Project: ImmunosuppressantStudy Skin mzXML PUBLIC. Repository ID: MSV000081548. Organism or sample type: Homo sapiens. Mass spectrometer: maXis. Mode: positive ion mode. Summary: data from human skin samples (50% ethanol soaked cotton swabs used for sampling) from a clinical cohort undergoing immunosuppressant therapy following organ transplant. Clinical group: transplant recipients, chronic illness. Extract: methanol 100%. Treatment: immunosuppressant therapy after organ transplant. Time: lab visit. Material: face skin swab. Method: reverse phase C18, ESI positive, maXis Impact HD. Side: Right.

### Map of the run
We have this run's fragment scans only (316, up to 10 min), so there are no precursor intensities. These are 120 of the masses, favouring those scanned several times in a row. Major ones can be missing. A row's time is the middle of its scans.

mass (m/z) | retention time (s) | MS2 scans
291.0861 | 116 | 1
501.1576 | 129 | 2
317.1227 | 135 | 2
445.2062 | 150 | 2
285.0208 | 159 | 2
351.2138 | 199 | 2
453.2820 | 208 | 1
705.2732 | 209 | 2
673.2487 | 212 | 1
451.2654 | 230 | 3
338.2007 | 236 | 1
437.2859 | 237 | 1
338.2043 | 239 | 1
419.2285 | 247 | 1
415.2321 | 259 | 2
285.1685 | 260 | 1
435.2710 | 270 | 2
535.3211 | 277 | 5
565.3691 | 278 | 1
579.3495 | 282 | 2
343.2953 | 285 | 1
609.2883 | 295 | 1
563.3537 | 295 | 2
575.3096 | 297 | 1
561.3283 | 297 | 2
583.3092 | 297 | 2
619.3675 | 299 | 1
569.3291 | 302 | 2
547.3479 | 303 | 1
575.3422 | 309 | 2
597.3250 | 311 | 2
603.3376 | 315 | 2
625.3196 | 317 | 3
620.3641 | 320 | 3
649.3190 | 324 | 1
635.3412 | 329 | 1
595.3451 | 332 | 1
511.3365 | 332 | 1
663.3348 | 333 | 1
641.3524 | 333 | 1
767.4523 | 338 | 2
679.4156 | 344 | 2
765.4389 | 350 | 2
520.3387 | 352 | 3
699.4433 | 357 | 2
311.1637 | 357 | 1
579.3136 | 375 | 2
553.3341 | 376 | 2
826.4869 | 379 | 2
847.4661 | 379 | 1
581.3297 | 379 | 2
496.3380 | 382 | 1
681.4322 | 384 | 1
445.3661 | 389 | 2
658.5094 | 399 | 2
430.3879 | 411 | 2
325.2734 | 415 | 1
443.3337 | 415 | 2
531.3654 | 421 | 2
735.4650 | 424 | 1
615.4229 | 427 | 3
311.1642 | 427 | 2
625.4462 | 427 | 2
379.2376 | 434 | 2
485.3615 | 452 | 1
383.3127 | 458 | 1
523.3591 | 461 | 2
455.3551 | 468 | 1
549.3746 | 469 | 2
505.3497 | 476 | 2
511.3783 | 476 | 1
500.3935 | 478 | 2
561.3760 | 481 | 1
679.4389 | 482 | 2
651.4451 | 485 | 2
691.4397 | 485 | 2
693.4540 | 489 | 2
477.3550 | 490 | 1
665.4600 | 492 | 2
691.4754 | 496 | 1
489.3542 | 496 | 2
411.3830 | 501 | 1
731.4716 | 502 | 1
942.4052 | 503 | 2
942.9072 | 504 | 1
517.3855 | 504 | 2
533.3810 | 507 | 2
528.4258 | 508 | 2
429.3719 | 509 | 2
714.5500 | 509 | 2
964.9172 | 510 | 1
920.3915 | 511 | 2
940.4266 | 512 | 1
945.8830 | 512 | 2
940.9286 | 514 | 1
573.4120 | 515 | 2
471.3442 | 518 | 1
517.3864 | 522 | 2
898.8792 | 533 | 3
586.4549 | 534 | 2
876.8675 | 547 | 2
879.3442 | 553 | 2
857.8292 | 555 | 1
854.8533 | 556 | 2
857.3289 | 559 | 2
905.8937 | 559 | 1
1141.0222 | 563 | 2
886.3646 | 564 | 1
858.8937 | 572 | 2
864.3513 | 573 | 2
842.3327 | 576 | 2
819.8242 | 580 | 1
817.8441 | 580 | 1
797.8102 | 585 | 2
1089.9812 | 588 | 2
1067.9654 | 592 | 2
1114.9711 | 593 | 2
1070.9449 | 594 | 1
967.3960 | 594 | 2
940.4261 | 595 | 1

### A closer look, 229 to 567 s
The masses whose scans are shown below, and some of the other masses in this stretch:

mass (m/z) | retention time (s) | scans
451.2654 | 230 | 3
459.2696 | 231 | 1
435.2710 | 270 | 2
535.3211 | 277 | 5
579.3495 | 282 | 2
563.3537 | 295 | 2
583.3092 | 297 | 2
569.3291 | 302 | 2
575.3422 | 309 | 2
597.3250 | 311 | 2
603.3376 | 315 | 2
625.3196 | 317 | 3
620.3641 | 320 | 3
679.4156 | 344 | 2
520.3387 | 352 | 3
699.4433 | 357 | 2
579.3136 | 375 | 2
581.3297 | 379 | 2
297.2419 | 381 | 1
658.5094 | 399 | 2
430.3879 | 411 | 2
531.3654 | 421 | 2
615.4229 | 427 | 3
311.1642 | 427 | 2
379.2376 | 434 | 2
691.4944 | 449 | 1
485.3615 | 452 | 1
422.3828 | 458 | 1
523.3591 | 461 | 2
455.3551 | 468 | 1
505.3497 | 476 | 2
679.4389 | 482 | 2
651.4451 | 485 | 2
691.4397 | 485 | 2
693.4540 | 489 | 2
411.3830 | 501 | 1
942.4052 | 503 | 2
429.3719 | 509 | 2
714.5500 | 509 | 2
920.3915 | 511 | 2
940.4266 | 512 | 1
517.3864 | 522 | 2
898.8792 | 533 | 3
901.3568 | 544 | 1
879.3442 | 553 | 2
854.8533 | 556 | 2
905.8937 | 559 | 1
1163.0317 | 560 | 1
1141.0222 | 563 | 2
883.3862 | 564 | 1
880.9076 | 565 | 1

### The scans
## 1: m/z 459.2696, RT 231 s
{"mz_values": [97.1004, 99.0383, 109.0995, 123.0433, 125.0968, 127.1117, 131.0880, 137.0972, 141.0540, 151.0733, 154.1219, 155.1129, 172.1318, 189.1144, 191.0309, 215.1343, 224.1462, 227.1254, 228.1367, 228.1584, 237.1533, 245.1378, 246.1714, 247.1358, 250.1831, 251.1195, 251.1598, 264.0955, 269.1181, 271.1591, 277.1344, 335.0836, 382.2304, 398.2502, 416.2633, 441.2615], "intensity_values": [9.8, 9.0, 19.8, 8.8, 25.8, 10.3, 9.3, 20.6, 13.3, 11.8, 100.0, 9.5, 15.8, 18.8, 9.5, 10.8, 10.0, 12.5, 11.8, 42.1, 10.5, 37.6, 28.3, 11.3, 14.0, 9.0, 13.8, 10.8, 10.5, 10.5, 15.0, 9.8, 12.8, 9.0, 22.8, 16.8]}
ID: Neutral losses: HNCO to 416.2633. Fragments with one fitting formula: 125.0968 C8H13O+, 97.1004 C7H13+.

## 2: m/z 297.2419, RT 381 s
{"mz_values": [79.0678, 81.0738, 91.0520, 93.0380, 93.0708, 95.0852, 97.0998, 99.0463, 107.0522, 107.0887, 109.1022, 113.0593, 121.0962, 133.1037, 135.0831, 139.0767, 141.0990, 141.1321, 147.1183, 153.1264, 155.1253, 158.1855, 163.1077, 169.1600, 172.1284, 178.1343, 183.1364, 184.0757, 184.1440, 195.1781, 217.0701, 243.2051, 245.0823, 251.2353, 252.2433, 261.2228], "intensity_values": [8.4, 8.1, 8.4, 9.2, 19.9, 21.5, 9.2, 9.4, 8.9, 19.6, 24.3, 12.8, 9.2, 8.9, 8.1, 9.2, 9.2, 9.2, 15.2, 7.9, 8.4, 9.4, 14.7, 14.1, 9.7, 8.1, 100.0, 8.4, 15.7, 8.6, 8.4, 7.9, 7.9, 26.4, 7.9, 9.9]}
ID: The ion is C18H33O3+. A better scan would help confirm this.

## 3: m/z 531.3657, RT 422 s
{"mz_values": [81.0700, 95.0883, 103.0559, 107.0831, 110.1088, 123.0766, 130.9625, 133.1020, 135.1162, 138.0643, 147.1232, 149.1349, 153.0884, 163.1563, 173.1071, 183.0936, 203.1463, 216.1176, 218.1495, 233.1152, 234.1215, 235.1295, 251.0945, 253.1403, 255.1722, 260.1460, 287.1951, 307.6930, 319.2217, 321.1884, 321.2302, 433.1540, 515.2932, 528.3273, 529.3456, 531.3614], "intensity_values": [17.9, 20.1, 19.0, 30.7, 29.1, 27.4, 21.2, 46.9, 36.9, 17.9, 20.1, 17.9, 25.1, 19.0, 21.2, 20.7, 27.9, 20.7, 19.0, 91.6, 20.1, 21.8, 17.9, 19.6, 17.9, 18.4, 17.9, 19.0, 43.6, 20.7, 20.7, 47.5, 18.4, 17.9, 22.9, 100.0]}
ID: Fragments with one fitting formula: 173.1071 C11H13N2+, 163.1563 C6H19N4O+, 147.1232 C5H15N4O+, 135.1162 C10H15+, 133.1020 C10H13+, 81.0700 C6H9+.

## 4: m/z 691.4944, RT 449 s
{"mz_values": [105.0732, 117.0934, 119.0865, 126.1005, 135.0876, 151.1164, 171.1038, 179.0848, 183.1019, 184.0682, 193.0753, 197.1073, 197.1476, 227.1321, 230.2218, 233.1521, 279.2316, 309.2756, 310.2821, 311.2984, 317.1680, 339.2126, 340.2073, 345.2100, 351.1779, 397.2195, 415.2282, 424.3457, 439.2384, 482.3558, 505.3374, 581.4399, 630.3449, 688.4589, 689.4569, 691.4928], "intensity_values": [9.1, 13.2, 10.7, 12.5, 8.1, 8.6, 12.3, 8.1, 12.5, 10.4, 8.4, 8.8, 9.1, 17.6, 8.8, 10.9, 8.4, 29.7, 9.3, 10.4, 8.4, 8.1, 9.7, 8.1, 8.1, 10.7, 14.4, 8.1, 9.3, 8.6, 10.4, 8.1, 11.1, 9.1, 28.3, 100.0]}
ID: Best ion formula, uncertain: C35H72NaO11+. This ion alone may not settle the call.

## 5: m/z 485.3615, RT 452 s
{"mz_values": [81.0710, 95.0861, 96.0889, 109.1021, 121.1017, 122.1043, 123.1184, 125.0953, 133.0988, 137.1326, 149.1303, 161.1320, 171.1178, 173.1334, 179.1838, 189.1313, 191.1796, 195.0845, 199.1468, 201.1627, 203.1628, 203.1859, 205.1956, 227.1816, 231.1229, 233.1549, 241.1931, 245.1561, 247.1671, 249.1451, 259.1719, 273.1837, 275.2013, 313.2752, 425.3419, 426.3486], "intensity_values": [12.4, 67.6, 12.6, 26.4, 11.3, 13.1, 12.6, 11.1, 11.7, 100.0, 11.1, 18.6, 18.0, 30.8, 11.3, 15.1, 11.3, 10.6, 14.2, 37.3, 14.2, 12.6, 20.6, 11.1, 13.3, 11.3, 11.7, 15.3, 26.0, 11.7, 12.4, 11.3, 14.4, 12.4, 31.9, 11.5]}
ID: Best ion formula, uncertain: C31H49O4+.
Peak assignments: 95.0861 = C7H11+; 109.1021 = C8H13+; 121.1017 = C9H13+; 125.0953 = C8H13O+; 137.1326 = C10H17+; 161.1320 = C12H17+; 171.1178 = C13H15+; 173.1334 = C13H17+; 191.1796 = C14H23+; 201.1627 = C15H21+; 205.1956 = C15H25+; 233.1549 = C15H21O2+; 273.1837 = C18H25O2+; 275.2013 = C18H27O2+; 313.2752 = C19H37O3+; 425.3419 = C29H45O2+; 426.3486 = C29H46O2+•

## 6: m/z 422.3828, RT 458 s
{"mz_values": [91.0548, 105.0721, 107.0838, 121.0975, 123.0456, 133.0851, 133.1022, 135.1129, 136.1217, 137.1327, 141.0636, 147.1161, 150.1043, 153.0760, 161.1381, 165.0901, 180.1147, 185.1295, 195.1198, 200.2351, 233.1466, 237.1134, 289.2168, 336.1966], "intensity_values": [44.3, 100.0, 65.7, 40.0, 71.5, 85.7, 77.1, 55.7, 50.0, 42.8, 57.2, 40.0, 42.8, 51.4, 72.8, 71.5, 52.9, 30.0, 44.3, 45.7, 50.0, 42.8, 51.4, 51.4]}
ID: Best ion formula, uncertain: C23H52NO5+. The call may need more than this one scan.

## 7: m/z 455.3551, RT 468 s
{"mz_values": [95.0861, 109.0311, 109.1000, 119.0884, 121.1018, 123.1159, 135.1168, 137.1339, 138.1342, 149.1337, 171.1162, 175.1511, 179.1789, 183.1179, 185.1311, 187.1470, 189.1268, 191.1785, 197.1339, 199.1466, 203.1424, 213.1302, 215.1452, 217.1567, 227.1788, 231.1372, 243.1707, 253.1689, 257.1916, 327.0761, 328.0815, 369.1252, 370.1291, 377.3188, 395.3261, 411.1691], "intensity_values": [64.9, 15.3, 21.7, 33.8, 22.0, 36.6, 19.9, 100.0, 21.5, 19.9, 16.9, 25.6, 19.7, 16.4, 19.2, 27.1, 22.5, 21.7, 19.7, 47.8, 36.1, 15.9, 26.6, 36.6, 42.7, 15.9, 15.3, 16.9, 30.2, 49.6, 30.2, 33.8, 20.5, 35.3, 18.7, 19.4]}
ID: Best ion formula, uncertain: C30H47O3+. A better scan would help confirm this.

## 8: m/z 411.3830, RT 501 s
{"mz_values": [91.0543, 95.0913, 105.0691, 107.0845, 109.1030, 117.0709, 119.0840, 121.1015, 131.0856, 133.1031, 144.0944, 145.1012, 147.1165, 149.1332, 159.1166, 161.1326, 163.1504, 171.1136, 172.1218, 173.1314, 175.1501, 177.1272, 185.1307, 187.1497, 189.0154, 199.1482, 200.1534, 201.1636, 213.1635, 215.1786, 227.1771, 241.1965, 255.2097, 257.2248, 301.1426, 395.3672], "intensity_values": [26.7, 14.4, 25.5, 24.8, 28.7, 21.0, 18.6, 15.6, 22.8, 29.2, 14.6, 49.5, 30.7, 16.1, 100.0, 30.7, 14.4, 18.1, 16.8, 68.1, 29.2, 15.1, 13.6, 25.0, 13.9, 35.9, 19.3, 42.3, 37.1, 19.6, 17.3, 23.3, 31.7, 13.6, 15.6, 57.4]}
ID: Fragments with one fitting formula: 161.1326 C12H17+, 159.1166 C12H15+, 149.1332 C11H17+, 147.1165 C11H15+, 145.1012 C11H13+, 131.0856 C10H11+, 121.1015 C9H13+, 117.0709 C9H9+, 105.0691 C8H9+, 91.0543 C7H7+. Possible markers: 91.0543 (benzyl or tropylium).

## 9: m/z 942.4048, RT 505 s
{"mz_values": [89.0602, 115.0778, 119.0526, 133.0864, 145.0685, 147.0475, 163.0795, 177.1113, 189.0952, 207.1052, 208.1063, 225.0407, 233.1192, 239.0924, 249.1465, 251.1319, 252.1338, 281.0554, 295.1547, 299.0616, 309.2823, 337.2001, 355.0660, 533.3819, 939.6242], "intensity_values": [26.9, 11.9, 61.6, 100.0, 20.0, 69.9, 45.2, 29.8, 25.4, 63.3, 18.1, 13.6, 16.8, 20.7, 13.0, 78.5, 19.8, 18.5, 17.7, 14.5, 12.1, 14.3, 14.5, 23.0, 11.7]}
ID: Fragments with one fitting formula: 133.0864 C6H13O3+, 89.0602 C4H9O2+. Possible markers: 133.0864 (polyethylene glycol unit), 89.0602 (polyethylene glycol unit).

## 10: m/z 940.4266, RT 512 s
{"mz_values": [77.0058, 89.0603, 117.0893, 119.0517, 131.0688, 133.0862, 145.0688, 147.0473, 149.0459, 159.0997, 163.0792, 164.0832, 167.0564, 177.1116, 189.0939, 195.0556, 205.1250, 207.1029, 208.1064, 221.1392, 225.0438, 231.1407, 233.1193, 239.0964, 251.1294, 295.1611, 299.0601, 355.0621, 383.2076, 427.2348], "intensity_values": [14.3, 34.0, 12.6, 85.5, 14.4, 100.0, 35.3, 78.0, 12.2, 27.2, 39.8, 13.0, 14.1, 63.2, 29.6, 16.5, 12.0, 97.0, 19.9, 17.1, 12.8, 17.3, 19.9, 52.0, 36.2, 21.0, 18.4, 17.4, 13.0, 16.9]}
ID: Fragments with one fitting formula: 133.0862 C6H13O3+, 89.0603 C4H9O2+. Possible markers: 133.0862 (polyethylene glycol unit), 89.0603 (polyethylene glycol unit).

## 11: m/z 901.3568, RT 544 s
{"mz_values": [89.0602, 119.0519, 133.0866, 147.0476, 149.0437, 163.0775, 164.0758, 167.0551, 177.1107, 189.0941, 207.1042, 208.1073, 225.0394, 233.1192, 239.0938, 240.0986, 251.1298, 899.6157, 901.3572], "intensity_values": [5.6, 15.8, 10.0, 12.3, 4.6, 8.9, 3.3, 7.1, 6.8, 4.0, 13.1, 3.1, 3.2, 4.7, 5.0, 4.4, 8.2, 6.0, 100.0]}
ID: Fragments with one fitting formula: 133.0866 C6H13O3+, 89.0602 C4H9O2+. Possible markers: 133.0866 (polyethylene glycol unit), 89.0602 (polyethylene glycol unit).

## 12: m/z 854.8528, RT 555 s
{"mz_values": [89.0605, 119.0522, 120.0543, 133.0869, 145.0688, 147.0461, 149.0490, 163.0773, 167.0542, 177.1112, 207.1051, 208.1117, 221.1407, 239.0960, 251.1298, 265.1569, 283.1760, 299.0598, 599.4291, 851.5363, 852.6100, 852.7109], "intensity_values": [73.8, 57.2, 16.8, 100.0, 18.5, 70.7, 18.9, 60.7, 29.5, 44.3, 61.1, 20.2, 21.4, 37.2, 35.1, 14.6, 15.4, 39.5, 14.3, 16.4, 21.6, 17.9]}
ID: Fragments with one fitting formula: 133.0869 C6H13O3+, 89.0605 C4H9O2+. Possible markers: 133.0869 (polyethylene glycol unit), 89.0605 (polyethylene glycol unit).

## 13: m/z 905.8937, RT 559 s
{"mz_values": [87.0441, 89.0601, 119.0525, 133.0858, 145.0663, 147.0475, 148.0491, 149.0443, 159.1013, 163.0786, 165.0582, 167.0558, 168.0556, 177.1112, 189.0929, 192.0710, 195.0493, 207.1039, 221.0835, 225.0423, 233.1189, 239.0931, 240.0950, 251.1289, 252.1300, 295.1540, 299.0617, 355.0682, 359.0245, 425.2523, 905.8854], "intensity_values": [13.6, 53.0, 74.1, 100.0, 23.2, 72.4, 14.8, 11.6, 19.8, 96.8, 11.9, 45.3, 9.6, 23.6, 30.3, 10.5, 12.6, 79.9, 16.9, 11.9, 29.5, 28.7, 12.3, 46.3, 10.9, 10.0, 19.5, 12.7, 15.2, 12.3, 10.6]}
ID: Fragments with one fitting formula: 89.0601 C4H9O2+, 87.0441 C4H7O2+. Possible markers: 89.0601 (polyethylene glycol unit).

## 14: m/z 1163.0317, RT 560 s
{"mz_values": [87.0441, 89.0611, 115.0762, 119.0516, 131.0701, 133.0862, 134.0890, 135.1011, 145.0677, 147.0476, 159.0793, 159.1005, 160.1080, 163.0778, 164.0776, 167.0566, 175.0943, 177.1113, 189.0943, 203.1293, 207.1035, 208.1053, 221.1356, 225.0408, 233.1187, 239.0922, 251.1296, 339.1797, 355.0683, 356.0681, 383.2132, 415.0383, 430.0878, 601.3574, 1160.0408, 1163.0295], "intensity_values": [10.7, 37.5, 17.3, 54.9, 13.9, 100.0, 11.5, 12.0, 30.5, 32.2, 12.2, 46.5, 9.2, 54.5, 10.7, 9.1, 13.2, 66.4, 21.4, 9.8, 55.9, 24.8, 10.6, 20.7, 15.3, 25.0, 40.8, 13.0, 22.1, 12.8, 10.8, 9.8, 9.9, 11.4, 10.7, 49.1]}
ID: Fragments with one fitting formula: 135.1011 C6H15O3+, 133.0862 C6H13O3+, 115.0762 C6H11O2+, 87.0441 C4H7O2+. Possible markers: 133.0862 (polyethylene glycol unit).

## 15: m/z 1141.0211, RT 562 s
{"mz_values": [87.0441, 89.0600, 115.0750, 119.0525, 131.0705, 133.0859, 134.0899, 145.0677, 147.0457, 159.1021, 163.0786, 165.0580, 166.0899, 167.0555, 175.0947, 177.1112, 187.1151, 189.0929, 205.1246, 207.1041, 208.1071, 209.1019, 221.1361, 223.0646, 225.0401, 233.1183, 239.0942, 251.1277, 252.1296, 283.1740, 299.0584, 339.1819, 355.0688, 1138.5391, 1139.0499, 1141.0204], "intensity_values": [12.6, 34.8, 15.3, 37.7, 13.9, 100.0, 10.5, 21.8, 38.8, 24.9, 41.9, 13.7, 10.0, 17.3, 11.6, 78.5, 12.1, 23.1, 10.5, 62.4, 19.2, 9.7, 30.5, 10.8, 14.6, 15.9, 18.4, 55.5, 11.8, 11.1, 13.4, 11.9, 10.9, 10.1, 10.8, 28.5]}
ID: Fragments with one fitting formula: 159.1021 C8H15O3+, 89.0600 C4H9O2+, 87.0441 C4H7O2+. Possible markers: 89.0600 (polyethylene glycol unit).

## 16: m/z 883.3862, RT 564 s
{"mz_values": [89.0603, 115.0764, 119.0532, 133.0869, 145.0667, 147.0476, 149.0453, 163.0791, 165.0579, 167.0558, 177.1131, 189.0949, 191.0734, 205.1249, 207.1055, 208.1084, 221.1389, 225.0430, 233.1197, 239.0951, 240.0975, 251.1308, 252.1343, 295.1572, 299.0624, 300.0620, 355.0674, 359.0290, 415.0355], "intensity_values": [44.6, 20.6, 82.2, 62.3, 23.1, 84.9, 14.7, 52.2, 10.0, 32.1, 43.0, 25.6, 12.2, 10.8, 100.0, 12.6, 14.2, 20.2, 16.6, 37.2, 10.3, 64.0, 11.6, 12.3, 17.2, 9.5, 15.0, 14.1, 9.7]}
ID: Fragments with one fitting formula: 133.0869 C6H13O3+, 115.0764 C6H11O2+, 89.0603 C4H9O2+. Possible markers: 133.0869 (polyethylene glycol unit), 89.0603 (polyethylene glycol unit).

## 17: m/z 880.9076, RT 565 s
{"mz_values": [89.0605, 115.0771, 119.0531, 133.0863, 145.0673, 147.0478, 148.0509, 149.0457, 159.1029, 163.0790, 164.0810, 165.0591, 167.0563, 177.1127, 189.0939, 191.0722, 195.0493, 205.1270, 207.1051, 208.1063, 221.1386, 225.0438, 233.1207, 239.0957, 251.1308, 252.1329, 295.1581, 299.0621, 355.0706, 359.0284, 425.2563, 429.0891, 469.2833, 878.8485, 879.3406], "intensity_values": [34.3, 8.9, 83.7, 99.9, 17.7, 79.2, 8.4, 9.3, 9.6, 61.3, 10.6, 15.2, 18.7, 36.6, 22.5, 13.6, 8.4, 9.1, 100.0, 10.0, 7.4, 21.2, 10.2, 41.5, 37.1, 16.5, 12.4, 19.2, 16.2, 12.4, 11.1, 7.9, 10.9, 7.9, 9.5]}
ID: Fragments with one fitting formula: 133.0863 C6H13O3+, 89.0605 C4H9O2+. Possible markers: 133.0863 (polyethylene glycol unit), 89.0605 (polyethylene glycol unit).

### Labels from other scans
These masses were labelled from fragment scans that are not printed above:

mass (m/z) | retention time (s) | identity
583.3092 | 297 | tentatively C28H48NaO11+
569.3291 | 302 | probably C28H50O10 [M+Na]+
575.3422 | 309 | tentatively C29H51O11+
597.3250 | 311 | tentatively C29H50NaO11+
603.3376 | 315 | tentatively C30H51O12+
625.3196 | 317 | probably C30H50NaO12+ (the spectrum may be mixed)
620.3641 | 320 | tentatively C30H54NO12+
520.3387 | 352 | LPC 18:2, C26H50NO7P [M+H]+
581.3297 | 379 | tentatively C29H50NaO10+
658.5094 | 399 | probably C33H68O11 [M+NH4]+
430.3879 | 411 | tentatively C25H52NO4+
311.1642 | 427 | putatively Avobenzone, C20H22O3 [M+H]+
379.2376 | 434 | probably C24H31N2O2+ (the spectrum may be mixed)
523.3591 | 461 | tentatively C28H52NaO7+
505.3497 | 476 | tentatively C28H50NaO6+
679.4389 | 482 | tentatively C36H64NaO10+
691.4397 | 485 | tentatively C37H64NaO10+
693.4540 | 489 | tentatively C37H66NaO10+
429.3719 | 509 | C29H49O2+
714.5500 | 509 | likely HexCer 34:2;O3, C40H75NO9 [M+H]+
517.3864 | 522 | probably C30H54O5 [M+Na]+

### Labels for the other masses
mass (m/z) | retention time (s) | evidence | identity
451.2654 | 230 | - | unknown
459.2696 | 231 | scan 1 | unknown
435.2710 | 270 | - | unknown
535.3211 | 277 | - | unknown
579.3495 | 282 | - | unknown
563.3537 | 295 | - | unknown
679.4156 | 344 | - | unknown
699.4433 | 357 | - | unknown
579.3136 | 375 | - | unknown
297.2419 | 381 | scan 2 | probably C18H33O3+
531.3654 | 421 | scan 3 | unknown
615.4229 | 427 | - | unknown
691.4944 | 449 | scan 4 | tentatively C35H72NaO11+
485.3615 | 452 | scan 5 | tentatively C31H49O4+
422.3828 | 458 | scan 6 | tentatively C23H52NO5+
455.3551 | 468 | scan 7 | tentatively C30H47O3+
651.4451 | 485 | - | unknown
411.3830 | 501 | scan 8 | unknown
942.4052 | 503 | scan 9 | unknown
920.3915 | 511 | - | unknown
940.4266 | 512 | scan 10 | unknown
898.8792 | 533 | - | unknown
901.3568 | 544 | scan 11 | unknown
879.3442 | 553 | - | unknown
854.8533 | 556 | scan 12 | unknown
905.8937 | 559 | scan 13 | unknown
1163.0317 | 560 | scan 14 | unknown
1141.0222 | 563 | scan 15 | unknown
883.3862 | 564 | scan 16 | unknown
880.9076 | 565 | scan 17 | unknown